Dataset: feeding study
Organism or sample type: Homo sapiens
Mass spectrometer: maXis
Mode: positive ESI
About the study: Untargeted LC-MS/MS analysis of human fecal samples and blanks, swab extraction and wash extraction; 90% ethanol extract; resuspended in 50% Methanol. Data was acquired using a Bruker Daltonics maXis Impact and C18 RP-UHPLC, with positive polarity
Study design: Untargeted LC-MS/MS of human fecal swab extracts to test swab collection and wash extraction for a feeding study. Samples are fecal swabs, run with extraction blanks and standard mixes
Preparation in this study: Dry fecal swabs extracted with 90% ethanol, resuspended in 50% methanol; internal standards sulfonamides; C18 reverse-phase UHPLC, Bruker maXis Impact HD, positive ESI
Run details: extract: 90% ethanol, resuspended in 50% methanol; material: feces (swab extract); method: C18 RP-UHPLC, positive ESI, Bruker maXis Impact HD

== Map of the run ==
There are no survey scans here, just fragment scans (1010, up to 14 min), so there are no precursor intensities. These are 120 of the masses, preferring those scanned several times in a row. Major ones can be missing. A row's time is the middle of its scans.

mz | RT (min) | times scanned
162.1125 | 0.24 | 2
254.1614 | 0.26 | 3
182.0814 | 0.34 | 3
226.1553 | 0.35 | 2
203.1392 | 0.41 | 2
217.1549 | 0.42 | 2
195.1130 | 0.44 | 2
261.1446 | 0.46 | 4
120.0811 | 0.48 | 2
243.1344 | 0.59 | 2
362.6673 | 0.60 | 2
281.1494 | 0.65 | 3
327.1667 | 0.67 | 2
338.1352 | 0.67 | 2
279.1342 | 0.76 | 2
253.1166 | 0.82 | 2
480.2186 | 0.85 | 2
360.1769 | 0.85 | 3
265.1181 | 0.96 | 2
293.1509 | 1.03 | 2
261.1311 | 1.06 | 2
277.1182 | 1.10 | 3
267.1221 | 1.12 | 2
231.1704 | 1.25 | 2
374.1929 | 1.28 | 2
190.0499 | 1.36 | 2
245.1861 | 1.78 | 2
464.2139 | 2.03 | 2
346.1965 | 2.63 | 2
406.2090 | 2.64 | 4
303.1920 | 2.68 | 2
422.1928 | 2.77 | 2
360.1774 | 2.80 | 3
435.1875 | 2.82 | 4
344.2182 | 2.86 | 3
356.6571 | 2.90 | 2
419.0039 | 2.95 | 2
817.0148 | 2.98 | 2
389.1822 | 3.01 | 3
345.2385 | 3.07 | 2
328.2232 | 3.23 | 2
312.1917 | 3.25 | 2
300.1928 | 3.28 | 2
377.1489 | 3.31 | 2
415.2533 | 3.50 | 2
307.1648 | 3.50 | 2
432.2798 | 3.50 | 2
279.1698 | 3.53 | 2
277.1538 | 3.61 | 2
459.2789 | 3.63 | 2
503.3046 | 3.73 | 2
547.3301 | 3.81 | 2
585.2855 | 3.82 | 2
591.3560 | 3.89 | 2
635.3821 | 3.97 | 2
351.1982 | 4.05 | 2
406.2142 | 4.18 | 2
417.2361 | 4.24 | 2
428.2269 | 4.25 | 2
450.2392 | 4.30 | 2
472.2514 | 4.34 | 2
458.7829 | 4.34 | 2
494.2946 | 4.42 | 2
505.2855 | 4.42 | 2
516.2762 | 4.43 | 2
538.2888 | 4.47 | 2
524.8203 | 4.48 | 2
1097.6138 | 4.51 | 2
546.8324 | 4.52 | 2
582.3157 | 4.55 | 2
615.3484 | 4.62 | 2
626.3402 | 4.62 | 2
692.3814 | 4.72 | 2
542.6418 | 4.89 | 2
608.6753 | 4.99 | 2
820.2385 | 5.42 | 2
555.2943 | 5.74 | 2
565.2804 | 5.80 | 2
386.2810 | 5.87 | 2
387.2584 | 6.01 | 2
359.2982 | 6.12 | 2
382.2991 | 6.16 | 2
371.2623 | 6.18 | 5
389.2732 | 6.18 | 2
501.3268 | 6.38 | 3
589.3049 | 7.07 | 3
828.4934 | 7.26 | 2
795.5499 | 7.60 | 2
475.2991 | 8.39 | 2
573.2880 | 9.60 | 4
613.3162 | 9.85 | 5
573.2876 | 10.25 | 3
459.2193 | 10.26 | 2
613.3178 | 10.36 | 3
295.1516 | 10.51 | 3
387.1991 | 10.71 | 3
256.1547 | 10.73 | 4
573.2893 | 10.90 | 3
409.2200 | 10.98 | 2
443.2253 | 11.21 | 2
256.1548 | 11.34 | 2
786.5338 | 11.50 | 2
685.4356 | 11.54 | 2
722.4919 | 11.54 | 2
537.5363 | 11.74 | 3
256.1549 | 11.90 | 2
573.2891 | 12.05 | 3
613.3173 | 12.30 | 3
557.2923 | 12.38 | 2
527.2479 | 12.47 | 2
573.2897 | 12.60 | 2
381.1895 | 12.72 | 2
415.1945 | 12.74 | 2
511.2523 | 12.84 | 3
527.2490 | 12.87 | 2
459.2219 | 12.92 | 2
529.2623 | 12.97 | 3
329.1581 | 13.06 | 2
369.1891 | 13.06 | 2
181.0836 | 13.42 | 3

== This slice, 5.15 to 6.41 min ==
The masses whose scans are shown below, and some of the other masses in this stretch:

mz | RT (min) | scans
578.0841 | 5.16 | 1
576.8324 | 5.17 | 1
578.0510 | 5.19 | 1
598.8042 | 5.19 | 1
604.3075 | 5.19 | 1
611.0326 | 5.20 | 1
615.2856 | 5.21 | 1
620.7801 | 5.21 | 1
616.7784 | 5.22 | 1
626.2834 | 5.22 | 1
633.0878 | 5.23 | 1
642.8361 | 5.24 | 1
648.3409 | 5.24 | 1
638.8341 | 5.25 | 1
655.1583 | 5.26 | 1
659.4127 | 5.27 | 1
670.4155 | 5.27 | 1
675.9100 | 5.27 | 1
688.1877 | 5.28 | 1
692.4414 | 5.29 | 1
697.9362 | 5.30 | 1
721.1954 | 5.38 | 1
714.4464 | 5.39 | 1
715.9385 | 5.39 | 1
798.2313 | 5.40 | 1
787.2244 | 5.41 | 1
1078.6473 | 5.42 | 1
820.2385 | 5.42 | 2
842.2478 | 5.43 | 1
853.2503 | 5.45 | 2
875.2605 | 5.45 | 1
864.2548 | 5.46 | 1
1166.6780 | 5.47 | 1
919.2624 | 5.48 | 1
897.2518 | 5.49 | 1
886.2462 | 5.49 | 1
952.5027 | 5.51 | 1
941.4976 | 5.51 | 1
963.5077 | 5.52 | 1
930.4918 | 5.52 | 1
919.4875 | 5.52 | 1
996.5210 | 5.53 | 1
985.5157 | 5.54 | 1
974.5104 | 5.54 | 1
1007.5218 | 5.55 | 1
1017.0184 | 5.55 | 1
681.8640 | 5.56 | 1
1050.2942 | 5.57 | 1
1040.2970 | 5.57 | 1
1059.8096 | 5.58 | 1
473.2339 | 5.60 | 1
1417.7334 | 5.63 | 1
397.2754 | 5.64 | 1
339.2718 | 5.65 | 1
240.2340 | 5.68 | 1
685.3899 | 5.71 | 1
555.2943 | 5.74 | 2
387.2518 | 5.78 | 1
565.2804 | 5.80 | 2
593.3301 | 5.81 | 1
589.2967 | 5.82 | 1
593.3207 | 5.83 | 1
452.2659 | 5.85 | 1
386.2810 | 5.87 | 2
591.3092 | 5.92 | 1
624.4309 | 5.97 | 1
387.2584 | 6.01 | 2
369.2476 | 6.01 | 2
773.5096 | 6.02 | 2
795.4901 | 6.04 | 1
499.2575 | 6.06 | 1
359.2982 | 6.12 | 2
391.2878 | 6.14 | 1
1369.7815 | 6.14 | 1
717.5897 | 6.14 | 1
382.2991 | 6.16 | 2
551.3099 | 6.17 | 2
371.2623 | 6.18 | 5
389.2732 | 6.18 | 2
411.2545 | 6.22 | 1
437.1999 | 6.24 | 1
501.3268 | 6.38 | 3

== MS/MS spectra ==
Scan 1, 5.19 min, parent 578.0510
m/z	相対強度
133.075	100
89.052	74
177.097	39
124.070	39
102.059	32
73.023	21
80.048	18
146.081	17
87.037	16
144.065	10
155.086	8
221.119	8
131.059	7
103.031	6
By mass alone: 155.086 C12H11+, 146.081 C6H12NO3+. No confident formula. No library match.

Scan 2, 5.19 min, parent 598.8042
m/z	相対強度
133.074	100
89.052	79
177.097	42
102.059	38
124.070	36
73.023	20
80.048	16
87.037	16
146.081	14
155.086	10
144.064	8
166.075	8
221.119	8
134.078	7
By mass alone: 155.086 C12H11+, 146.081 C6H12NO3+. No confident formula. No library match.

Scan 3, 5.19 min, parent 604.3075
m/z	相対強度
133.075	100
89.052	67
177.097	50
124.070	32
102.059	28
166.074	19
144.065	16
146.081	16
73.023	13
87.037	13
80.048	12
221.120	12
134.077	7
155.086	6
By mass alone: 155.086 C12H11+, 146.081 C6H12NO3+. No confident formula. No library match.

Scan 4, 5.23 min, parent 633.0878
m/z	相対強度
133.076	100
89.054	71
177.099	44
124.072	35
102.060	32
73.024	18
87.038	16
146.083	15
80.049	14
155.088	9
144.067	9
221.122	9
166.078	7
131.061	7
By mass alone: 144.067 C6H10NO3+, 133.076 C8H9N2+, 80.049 C5H6N+. No confident formula. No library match.

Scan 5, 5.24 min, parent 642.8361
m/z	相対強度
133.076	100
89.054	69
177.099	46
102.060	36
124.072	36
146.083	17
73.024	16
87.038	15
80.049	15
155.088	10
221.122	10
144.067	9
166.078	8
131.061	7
By mass alone: 144.067 C6H10NO3+, 133.076 C8H9N2+. No confident formula. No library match.

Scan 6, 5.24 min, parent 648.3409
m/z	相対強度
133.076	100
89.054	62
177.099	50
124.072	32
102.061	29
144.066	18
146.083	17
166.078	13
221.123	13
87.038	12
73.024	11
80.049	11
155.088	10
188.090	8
Best ion formula, uncertain: C35H46N5O7+. This ion alone may not settle the call.
Peak formulas, by exact mass:
177.099 = C5H13N4O3+
166.078 = C13H10+•
146.083 = C9H10N2+•
144.066 = C6H10NO3+
133.076 = C8H9N2+
80.049 = C5H6N+

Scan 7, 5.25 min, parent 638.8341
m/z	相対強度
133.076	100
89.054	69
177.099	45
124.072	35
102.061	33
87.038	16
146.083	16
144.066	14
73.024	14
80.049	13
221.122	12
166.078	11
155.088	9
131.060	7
By mass alone: 144.066 C6H10NO3+, 133.076 C8H9N2+, 131.060 C8H7N2+. No confident formula. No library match.

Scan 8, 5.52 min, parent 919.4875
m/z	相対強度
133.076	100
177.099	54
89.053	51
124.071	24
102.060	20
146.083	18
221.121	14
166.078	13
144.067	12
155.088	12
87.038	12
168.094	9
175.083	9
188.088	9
By mass alone: 144.067 C6H10NO3+, 133.076 C8H9N2+. No confident formula. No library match.

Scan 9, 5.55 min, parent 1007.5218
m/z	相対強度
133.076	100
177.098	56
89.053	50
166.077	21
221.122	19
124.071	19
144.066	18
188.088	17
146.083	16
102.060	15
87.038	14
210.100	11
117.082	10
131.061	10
By mass alone: 144.066 C6H10NO3+, 131.061 C8H7N2+. No confident formula. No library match.

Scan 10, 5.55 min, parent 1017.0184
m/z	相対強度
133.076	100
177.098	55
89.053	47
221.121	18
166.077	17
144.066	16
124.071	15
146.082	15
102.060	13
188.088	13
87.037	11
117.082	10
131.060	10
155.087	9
By mass alone: 146.082 C6H12NO3+, 144.066 C6H10NO3+. No confident formula. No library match.

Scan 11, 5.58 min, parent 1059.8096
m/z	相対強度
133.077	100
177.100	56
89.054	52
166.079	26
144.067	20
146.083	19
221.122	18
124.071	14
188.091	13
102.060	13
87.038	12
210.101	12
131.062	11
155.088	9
Best ion formula, uncertain: C62H108N4NaO8+. This ion alone may not settle the call.
Peak formulas, by exact mass:
210.101 = C11H13N3Na+
177.100 = C8H14N2NaO+
166.079 = C13H10+•
146.083 = C9H10N2+•
144.067 = C6H10NO3+
133.077 = C8H9N2+

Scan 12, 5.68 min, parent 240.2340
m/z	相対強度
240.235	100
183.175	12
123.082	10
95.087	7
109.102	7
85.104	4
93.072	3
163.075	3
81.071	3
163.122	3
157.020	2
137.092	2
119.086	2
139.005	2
Best ion formula, uncertain: C15H30NO+. May be an in-source fragment.

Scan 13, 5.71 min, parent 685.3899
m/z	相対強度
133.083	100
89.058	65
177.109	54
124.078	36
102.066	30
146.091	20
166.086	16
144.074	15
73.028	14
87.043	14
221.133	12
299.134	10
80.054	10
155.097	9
By mass alone: 102.066 C3H8N3O+, 73.028 C3H5O2+. No confident formula. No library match.

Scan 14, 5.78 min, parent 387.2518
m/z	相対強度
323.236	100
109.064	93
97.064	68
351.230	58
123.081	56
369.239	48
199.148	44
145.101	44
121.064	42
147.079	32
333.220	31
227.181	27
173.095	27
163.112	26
C24H35O4+; most likely C24H34O4 as [M+H]+. No structure assigned. Likely class: Steroids and steroid derivatives.
Peak formulas, by exact mass:
351.230 = C24H31O2+ loss of 2 H2O
323.236 = C23H31O+ loss of CH2O2 + H2O
227.181 = C17H23+
199.148 = C15H19+
173.095 = C12H13O+
163.112 = C11H15O+
145.101 = C11H13+
123.081 = C8H11O+
109.064 = C7H9O+
97.064 = C6H9O+
Possible structures for C24H34O4 [M+H]+ (probability):
3,12-Dioxochol-4-en-24-oic Acid, CC(CCC(=O)O)C1CCC2C3CCC4=CC(=O)CCC4(C)C3CC(=O)C12C (0.39)
something else (0.61)

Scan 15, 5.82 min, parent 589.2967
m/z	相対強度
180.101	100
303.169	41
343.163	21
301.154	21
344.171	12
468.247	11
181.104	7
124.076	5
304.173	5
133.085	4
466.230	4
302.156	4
C33H41N4O6+; most likely C33H40N4O6 as [M+H]+. No structure assigned. Likely class: Tetrapyrroles and derivatives.
Peak formulas, by exact mass:
468.247 = C26H34N3O5+
344.171 = C14H24N4O6+•
343.163 = C14H23N4O6+
124.076 = C7H10NO+
Possible structures for C33H40N4O6 [M+H]+ (probability):
C=CC1=C(C)C(Cc2[nH]c(Cc3[nH]c(CC4NC(=O)C(C)=C4C=C)c(C)c3CCC(=O)O)c(CCC(=O)O)c2C)NC1=O (0.40)
C=CC1=C(C)C(Cc2[nH]c(Cc3[nH]c(CC4NC(=O)C(C=C)=C4C)c(C)c3CCC(=O)O)c(CCC(=O)O)c2C)NC1=O (in silico) (0.03)
something else (0.57)

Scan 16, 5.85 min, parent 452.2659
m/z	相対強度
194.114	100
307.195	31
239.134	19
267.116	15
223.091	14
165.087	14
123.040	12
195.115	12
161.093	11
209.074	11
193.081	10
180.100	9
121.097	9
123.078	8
By mass alone: 121.097 C4H13N2O2+. No confident formula. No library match.

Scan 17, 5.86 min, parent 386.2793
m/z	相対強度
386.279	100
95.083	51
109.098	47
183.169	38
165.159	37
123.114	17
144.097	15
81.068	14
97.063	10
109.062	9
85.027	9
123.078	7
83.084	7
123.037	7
No confident formula. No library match.

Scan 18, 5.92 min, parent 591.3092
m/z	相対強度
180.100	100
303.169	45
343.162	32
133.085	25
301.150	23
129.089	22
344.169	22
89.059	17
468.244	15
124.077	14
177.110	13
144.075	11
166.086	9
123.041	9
By mass alone: 124.077 C7H10NO+, 89.059 C4H9O2+. Commonly read as 89.059 (polyethylene glycol unit), though other structures fit. No confident formula. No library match.

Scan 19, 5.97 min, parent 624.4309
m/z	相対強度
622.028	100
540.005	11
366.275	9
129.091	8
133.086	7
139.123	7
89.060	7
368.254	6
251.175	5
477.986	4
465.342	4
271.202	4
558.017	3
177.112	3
By mass alone: 139.123 C8H15N2+, 89.060 C4H9O2+. No confident formula. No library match.

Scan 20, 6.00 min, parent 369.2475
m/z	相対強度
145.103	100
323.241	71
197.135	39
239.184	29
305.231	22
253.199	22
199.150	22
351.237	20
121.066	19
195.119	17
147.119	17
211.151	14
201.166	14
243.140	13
Losses from the precursor: H2O to 351.237, CH2O2 to 323.241, CH2O2 + H2O to 305.231. By mass alone: 121.066 C8H9O+. No confident formula. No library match.

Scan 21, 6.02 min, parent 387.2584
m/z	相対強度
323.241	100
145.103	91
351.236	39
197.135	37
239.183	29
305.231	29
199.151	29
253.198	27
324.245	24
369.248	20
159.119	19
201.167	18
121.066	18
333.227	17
Losses from the precursor: H2O to 369.248, 2 H2O to 351.236, 3 H2O to 333.227, CH2O2 + H2O to 323.241. By mass alone: 121.066 C8H9O+. No confident formula. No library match.

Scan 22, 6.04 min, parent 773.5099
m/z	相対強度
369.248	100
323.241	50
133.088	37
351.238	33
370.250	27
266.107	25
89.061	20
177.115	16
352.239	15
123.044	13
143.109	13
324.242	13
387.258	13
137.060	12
By mass alone: 89.061 C4H9O2+. Commonly read as 89.061 (polyethylene glycol unit), though other structures fit. No confident formula. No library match.

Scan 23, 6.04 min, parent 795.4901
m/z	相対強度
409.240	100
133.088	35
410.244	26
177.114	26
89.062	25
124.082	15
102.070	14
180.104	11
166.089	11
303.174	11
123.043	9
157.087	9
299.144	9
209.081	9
No confident formula. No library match.

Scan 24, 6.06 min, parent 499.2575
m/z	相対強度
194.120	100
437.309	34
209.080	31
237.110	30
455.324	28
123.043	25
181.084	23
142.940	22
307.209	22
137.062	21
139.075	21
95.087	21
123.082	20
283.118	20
By mass alone: 95.087 C7H11+. No confident formula. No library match.

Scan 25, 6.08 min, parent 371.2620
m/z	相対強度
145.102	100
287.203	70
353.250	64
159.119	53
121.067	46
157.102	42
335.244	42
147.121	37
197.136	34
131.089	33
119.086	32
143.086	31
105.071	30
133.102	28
By mass alone: 157.102 C12H13+, 145.102 C11H13+, 143.086 C11H11+, 133.102 C10H13+, 119.086 C9H11+, 105.071 C8H9+. No confident formula. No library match.

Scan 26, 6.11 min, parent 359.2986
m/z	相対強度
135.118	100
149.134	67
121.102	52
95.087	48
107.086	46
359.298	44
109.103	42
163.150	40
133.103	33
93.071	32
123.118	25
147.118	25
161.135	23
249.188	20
By mass alone: 147.118 C11H15+, 133.103 C10H13+, 123.118 C9H15+, 121.102 C9H13+, 107.086 C8H11+, 95.087 C7H11+, 93.071 C7H9+. No confident formula. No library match.

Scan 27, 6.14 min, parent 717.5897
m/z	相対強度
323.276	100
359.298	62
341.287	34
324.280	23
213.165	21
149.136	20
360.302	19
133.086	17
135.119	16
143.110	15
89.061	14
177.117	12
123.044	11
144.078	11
The ion at 359.298 would be the monomer if this is a proton-bound dimer. By mass alone: 89.061 C4H9O2+. No confident formula. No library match.

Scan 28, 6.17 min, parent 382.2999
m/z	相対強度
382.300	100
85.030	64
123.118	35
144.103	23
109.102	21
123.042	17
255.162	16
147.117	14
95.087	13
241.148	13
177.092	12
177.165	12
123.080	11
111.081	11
By mass alone: 147.117 C11H15+, 144.103 C7H14NO2+, 123.118 C9H15+, 109.102 C8H13+, 95.087 C7H11+. No confident formula. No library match.

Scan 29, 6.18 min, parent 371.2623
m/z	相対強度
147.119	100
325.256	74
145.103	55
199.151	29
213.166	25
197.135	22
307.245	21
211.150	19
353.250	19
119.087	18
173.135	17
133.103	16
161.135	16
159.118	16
Losses from the precursor: CH2O2 to 325.256, CH2O2 + H2O to 307.245. By mass alone: 159.118 C12H15+, 119.087 C9H11+. No confident formula. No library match.

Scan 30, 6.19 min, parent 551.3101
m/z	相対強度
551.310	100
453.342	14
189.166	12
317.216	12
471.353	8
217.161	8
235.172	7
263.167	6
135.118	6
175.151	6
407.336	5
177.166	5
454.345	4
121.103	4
Losses from the precursor: SO3 to 471.353. By mass alone: 135.118 C10H15+. No confident formula. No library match.

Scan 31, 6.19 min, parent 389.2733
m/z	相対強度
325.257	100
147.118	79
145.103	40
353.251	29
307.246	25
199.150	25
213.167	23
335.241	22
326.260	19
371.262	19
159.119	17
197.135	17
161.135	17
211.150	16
Losses from the precursor: H2O to 371.262, 2 H2O to 353.251, 3 H2O to 335.241, CH2O2 + H2O to 325.257. By mass alone: 147.118 C11H15+. No confident formula. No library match.

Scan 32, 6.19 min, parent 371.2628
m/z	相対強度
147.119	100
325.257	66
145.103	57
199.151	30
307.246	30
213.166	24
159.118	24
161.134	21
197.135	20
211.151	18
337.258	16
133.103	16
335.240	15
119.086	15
Losses from the precursor: CH2O2 to 325.257, CH2O2 + H2O to 307.246. By mass alone: 161.134 C12H17+, 159.118 C12H15+, 145.103 C11H13+, 119.086 C9H11+. No confident formula. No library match.

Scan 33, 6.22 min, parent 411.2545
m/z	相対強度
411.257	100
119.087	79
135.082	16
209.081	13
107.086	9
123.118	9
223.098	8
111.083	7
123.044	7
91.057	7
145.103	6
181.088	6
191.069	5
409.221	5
By mass alone: 145.103 C11H13+, 135.082 C9H11O+, 123.118 C9H15+, 107.086 C8H11+. No confident formula. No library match.

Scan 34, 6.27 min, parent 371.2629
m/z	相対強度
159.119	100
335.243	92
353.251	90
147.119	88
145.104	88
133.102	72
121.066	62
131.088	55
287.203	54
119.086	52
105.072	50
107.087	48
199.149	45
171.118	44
Losses from the precursor: 2 H2O to 335.243. By mass alone: 171.118 C13H15+, 133.102 C10H13+, 121.066 C8H9O+, 119.086 C9H11+. No confident formula. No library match.

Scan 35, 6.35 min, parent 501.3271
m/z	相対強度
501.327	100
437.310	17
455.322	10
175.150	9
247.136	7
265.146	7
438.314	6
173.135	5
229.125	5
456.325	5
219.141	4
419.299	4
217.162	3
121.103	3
Losses from the precursor: CH2O2 to 455.322, CH2O2 + H2O to 437.310. No confident formula. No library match.

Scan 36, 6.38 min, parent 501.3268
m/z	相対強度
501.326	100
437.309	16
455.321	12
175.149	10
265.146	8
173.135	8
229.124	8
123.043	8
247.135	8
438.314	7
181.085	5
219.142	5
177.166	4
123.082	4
Losses from the precursor: CH2O2 to 455.321. By mass alone: 123.082 C8H11O+. No confident formula. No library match.

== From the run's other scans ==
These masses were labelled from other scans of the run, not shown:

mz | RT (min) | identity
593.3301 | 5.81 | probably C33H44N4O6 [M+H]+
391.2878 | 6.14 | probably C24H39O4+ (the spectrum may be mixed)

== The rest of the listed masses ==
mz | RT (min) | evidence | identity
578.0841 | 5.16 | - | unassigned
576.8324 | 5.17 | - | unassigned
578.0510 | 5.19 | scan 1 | unassigned
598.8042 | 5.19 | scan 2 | unassigned
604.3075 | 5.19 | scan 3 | unassigned
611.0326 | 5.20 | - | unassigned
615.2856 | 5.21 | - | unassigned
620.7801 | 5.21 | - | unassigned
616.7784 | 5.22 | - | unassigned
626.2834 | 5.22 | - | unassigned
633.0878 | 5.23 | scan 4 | unassigned
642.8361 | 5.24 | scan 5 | unassigned
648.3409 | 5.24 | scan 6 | tentatively C35H46N5O7+
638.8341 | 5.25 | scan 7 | unassigned
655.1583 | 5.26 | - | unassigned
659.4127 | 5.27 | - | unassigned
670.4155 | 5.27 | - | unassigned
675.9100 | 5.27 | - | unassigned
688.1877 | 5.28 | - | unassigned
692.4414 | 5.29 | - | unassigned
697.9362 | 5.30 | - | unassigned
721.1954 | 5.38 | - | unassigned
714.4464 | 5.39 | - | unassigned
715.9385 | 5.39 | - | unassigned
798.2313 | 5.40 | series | likely a PEG-type polymer or detergent, in a series 44.026 Da apart in neutral mass
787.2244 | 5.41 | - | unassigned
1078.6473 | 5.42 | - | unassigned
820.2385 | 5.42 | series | likely a PEG-type polymer or detergent, in a series 44.026 Da apart in neutral mass
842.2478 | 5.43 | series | likely a PEG-type polymer or detergent, in a series 44.026 Da apart in neutral mass
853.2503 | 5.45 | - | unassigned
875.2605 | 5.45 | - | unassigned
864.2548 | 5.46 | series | likely a PEG-type polymer or detergent, in a series 44.026 Da apart in neutral mass
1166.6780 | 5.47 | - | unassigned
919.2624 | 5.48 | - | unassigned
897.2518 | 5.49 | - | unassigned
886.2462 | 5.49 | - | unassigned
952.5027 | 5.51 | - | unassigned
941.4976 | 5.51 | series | likely a PEG-type polymer or detergent, in a series 44.026 Da apart in neutral mass
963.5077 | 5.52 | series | likely a PEG-type polymer or detergent, in a series 44.026 Da apart in neutral mass
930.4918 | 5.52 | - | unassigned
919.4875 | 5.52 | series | likely a PEG-type polymer or detergent, in a series 44.026 Da apart in neutral mass
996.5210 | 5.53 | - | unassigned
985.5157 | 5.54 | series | likely a PEG-type polymer or detergent, in a series 44.026 Da apart in neutral mass
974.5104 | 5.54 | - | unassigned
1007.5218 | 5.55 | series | likely a PEG-type polymer or detergent, in a series 44.026 Da apart in neutral mass
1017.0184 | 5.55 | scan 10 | unassigned
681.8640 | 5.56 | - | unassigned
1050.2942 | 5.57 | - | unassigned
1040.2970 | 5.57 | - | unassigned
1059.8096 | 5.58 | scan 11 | tentatively C62H108N4NaO8+
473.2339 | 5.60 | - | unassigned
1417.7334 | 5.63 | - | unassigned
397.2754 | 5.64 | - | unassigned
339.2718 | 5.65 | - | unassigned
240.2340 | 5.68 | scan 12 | tentatively C15H30NO+
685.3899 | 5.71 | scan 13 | unassigned
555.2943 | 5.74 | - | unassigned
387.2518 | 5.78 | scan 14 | probably C24H34O4 [M+H]+
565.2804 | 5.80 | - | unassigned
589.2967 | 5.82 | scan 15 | probably C33H40N4O6 [M+H]+
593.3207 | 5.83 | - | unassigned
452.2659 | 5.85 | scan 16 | unassigned
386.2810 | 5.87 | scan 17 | unassigned
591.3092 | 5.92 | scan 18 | unassigned
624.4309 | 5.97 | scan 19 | unassigned
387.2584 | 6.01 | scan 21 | unassigned
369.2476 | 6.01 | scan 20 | unassigned
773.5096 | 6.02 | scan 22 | unassigned
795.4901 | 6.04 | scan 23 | unassigned
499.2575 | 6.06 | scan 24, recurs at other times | unassigned (perhaps background, or a peak's tail)
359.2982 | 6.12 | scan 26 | unassigned
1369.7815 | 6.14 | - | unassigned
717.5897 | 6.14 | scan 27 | unassigned
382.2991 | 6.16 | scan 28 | unassigned
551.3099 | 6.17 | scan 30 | unassigned
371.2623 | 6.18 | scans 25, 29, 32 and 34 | unassigned
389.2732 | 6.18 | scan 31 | unassigned
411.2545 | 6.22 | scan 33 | unassigned
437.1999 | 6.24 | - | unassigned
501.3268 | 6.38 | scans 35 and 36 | unassigned